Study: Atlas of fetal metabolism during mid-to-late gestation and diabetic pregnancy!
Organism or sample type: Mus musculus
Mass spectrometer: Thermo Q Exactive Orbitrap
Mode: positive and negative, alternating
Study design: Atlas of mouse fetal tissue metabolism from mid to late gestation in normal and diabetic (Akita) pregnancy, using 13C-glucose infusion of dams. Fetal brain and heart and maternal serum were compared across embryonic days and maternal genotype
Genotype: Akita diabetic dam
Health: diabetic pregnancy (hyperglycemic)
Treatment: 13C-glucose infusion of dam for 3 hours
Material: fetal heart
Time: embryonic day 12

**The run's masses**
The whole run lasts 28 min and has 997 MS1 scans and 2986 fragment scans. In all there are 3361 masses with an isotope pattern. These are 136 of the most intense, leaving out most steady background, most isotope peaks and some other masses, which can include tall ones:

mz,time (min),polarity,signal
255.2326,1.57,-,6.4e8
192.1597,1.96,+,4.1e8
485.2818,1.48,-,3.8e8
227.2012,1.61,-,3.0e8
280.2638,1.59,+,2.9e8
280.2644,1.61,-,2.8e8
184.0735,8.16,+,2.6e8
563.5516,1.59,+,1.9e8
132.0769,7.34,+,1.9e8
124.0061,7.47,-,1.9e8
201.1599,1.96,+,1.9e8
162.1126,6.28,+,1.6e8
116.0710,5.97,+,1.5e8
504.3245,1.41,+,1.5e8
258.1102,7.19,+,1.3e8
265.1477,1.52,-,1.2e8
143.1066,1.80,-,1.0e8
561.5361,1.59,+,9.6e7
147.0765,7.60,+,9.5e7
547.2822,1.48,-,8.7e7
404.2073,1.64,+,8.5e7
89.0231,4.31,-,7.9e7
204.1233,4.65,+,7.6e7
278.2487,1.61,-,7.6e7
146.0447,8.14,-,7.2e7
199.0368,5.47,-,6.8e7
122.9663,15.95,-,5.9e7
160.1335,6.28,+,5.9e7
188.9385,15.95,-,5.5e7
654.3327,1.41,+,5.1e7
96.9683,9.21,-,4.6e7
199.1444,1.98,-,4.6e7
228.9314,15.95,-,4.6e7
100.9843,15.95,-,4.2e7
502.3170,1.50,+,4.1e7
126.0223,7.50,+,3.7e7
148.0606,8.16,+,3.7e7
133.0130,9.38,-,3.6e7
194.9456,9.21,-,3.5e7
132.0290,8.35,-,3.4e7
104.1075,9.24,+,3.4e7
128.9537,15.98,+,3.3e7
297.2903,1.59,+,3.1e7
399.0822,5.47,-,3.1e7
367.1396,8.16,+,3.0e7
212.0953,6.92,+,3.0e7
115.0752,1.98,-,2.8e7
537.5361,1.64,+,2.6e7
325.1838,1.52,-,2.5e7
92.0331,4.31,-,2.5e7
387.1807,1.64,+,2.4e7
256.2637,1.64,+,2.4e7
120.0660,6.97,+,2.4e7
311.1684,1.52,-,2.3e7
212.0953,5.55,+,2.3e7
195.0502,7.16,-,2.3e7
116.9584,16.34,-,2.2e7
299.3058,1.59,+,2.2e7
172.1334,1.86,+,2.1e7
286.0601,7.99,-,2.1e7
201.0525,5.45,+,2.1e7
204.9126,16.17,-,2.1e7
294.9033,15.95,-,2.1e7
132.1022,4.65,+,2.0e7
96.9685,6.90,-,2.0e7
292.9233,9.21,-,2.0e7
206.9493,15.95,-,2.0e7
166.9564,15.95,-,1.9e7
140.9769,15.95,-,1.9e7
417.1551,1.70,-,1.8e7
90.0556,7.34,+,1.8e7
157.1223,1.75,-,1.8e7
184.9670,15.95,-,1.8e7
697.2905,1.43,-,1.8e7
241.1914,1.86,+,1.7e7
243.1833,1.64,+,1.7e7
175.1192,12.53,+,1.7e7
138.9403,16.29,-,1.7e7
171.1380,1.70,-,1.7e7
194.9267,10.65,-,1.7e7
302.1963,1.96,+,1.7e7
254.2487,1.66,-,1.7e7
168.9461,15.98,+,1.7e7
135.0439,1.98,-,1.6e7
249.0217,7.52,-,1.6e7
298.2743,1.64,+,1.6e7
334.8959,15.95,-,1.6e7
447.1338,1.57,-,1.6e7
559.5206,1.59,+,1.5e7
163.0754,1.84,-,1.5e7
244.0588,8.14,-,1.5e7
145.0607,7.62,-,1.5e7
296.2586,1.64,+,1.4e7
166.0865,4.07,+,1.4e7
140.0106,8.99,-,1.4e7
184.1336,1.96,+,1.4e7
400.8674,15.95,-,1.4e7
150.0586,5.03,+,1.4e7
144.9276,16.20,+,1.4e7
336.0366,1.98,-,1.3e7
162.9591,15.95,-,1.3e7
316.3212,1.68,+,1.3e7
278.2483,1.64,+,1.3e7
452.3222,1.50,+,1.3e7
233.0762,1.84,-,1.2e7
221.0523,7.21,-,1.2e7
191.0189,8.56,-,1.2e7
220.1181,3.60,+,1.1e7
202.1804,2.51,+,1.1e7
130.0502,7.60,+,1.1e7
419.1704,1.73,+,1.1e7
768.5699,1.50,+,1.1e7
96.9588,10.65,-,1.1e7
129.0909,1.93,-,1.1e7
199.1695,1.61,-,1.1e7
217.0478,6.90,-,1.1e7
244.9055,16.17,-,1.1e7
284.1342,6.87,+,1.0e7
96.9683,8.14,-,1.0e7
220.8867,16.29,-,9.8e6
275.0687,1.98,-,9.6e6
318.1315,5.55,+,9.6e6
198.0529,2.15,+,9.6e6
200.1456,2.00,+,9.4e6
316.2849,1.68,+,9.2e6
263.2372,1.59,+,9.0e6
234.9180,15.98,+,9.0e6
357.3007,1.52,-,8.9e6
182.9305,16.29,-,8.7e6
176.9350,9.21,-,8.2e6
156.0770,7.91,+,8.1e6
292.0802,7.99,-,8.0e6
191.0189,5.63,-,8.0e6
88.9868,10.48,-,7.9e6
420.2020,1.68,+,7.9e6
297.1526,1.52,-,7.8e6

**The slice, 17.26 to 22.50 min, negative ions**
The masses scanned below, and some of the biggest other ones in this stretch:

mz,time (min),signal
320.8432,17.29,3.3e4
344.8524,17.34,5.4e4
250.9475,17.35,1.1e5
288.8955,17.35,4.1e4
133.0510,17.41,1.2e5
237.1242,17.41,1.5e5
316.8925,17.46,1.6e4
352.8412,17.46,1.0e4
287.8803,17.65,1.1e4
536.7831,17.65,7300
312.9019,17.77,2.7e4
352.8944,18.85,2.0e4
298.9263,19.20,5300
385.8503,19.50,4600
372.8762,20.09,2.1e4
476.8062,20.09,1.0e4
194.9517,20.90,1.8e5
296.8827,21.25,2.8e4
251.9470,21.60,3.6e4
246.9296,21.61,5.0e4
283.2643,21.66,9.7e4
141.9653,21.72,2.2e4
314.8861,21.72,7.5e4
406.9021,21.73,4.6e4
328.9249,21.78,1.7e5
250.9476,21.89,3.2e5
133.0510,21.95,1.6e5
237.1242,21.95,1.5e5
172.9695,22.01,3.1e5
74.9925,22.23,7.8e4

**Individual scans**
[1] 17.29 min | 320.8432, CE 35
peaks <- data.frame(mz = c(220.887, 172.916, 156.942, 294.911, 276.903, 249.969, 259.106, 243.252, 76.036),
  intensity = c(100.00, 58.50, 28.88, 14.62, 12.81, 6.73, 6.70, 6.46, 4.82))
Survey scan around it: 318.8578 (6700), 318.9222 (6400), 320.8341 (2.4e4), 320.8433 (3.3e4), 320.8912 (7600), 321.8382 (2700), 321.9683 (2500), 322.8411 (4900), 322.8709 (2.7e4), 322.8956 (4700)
Reads as inorganic or metal-containing ion. Estimated probability 0.80.

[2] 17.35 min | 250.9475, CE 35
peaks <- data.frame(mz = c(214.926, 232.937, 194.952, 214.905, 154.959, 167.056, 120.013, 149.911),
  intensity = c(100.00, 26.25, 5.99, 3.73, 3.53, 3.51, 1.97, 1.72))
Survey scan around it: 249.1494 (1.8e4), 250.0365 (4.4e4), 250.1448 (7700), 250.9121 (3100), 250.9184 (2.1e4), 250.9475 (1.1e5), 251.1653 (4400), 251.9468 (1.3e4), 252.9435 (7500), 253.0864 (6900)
Reads as inorganic or metal-containing ion. Estimated probability 0.80.

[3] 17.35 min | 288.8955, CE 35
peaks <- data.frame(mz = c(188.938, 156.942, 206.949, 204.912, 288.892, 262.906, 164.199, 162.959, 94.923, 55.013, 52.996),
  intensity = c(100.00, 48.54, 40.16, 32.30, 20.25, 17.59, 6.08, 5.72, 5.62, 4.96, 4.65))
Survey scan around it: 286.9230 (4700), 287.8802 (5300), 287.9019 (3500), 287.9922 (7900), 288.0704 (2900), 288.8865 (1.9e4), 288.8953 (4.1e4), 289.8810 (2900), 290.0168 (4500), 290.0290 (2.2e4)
Reads as inorganic or metal-containing ion. Estimated probability 0.80.

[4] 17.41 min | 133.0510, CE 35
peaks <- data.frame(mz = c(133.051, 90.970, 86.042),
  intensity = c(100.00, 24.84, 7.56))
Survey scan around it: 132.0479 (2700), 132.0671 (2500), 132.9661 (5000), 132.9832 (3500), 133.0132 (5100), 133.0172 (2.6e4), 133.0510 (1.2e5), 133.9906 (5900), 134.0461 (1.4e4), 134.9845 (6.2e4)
Ion formula probably C5H9O4-. A better scan would help confirm this.

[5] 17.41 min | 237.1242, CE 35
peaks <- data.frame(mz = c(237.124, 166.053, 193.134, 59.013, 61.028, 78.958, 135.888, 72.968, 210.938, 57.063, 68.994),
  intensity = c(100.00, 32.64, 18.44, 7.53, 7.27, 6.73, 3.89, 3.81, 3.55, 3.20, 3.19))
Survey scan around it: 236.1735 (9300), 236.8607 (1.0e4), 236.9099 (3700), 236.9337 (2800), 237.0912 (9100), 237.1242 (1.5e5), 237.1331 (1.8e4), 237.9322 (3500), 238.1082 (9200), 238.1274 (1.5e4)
Ion formula probably C12H17N2O3-. A better scan would help confirm this.

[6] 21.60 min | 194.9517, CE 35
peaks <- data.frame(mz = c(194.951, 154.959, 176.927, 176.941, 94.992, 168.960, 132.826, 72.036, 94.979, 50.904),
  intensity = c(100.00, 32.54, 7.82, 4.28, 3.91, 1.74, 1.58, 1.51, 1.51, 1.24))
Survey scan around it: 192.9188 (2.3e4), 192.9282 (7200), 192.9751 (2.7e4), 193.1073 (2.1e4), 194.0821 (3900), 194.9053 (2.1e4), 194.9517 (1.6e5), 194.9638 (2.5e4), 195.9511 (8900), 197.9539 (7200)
Reads as inorganic or metal-containing ion. Estimated probability 0.80.

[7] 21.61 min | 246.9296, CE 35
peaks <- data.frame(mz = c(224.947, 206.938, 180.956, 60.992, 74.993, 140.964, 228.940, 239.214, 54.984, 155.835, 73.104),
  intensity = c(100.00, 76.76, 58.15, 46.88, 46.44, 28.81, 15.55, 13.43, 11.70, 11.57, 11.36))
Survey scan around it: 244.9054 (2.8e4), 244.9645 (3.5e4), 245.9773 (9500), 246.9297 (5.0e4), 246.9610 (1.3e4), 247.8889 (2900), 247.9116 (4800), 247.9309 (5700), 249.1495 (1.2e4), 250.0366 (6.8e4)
Reads as inorganic or metal-containing ion. Estimated probability 0.80.

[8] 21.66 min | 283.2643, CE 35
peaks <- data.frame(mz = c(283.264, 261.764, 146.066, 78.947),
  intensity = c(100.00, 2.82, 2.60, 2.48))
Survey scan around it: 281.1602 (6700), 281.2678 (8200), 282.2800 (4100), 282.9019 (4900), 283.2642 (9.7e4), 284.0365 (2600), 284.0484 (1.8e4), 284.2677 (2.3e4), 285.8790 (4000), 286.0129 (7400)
Ion formula probably C18H35O2-.

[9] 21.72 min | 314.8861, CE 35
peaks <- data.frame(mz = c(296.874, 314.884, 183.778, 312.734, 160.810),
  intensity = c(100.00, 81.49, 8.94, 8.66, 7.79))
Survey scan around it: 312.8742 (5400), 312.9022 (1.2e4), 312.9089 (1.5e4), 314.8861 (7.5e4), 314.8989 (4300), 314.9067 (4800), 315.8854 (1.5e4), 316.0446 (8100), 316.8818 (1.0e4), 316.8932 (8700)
Reads as inorganic or metal-containing ion. Estimated probability 0.65.

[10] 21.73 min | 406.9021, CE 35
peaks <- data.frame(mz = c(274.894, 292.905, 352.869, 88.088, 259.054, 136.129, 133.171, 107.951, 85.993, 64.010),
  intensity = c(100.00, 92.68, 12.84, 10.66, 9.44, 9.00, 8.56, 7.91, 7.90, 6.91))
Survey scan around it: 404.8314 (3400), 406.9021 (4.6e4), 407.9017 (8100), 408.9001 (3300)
Reads as inorganic or metal-containing ion. Estimated probability 0.80.

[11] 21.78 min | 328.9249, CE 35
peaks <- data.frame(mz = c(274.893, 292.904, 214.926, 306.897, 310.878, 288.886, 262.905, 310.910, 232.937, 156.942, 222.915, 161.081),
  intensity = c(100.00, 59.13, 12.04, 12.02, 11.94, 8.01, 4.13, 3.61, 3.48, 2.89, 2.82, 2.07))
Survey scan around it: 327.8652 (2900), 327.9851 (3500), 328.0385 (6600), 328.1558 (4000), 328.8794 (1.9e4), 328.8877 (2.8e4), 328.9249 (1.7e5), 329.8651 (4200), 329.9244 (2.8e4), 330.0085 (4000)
Reads as inorganic or metal-containing ion. Estimated probability 0.80.

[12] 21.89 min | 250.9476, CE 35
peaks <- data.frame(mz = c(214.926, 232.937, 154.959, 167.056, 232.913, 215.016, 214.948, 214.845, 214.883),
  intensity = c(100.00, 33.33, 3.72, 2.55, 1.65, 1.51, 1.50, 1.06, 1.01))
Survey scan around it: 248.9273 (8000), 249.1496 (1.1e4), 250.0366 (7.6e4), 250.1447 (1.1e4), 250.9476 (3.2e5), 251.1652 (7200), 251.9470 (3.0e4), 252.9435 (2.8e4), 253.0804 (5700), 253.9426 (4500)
Reads as inorganic or metal-containing ion. Estimated probability 0.80.

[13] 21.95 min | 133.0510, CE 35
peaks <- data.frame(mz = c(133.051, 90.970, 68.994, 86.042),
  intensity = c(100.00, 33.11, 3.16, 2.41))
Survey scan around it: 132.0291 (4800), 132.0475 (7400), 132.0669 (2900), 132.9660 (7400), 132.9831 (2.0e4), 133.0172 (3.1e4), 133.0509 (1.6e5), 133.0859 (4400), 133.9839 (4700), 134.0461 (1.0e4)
The ion is C5H9O4-. A better scan would help confirm this.

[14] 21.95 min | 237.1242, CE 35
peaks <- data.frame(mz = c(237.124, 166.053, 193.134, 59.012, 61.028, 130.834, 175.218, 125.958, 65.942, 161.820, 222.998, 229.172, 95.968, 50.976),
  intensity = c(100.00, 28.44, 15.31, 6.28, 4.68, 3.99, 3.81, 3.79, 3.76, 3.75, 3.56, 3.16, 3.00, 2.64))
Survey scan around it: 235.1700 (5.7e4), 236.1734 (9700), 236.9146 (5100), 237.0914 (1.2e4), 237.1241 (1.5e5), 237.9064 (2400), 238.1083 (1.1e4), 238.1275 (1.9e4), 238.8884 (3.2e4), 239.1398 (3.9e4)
Ion formula probably C12H17N2O3-. A better scan would help confirm this.

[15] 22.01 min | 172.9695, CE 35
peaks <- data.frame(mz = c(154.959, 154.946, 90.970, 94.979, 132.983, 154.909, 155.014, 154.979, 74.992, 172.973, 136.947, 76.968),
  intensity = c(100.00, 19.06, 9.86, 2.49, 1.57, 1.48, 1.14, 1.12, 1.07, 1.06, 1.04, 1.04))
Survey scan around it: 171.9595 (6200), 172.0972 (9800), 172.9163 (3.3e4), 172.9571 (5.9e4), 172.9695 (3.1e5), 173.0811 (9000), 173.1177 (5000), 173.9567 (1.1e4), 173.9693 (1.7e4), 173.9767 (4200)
Reads as inorganic or metal-containing ion. Estimated probability 0.80.

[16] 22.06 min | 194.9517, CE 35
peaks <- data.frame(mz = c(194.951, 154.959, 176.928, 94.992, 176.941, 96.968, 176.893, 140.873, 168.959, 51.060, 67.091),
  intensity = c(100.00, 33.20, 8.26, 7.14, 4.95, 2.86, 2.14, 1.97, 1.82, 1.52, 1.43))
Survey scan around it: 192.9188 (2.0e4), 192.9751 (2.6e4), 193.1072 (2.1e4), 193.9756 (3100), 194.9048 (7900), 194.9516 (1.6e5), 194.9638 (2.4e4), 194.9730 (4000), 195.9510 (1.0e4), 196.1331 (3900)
Reads as inorganic or metal-containing ion. Estimated probability 0.80.

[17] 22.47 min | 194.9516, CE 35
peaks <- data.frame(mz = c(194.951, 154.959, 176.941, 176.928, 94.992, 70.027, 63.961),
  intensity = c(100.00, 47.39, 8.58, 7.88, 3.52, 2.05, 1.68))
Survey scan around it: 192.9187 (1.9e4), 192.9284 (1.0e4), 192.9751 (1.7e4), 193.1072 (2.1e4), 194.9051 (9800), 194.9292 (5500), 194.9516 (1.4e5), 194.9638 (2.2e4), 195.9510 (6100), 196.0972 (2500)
Reads as inorganic or metal-containing ion. Estimated probability 0.80.

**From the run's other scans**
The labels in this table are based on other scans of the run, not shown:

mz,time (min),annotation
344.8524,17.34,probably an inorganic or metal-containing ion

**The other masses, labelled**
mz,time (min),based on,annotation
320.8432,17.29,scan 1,probably an inorganic or metal-containing ion
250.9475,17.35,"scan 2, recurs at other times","probably an inorganic or metal-containing ion (perhaps background, or a peak's tail)"
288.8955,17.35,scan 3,probably an inorganic or metal-containing ion
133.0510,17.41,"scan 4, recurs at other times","tentatively C5H9O4- (perhaps background, or a peak's tail)"
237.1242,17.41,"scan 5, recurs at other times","tentatively C12H17N2O3- (perhaps background, or a peak's tail)"
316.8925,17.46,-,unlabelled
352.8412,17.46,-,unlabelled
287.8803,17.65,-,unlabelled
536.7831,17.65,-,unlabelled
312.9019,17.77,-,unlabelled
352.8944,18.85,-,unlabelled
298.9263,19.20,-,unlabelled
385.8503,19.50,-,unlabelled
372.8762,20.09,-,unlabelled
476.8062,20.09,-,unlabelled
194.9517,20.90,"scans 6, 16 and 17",probably an inorganic or metal-containing ion
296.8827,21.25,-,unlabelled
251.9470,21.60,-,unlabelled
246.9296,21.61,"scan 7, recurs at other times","probably an inorganic or metal-containing ion (perhaps background, or a peak's tail)"
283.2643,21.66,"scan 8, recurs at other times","tentatively C18H35O2- (perhaps background, or a peak's tail)"
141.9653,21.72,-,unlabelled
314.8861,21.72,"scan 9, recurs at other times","probably an inorganic or metal-containing ion (perhaps background, or a peak's tail)"
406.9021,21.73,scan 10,probably an inorganic or metal-containing ion
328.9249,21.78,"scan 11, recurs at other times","probably an inorganic or metal-containing ion (perhaps background, or a peak's tail)"
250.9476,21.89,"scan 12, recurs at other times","probably an inorganic or metal-containing ion (perhaps background, or a peak's tail)"
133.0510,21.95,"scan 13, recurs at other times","probably C5H9O4- (perhaps background, or a peak's tail)"
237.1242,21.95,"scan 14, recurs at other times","tentatively C12H17N2O3- (perhaps background, or a peak's tail)"
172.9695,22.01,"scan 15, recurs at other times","probably an inorganic or metal-containing ion (perhaps background, or a peak's tail)"
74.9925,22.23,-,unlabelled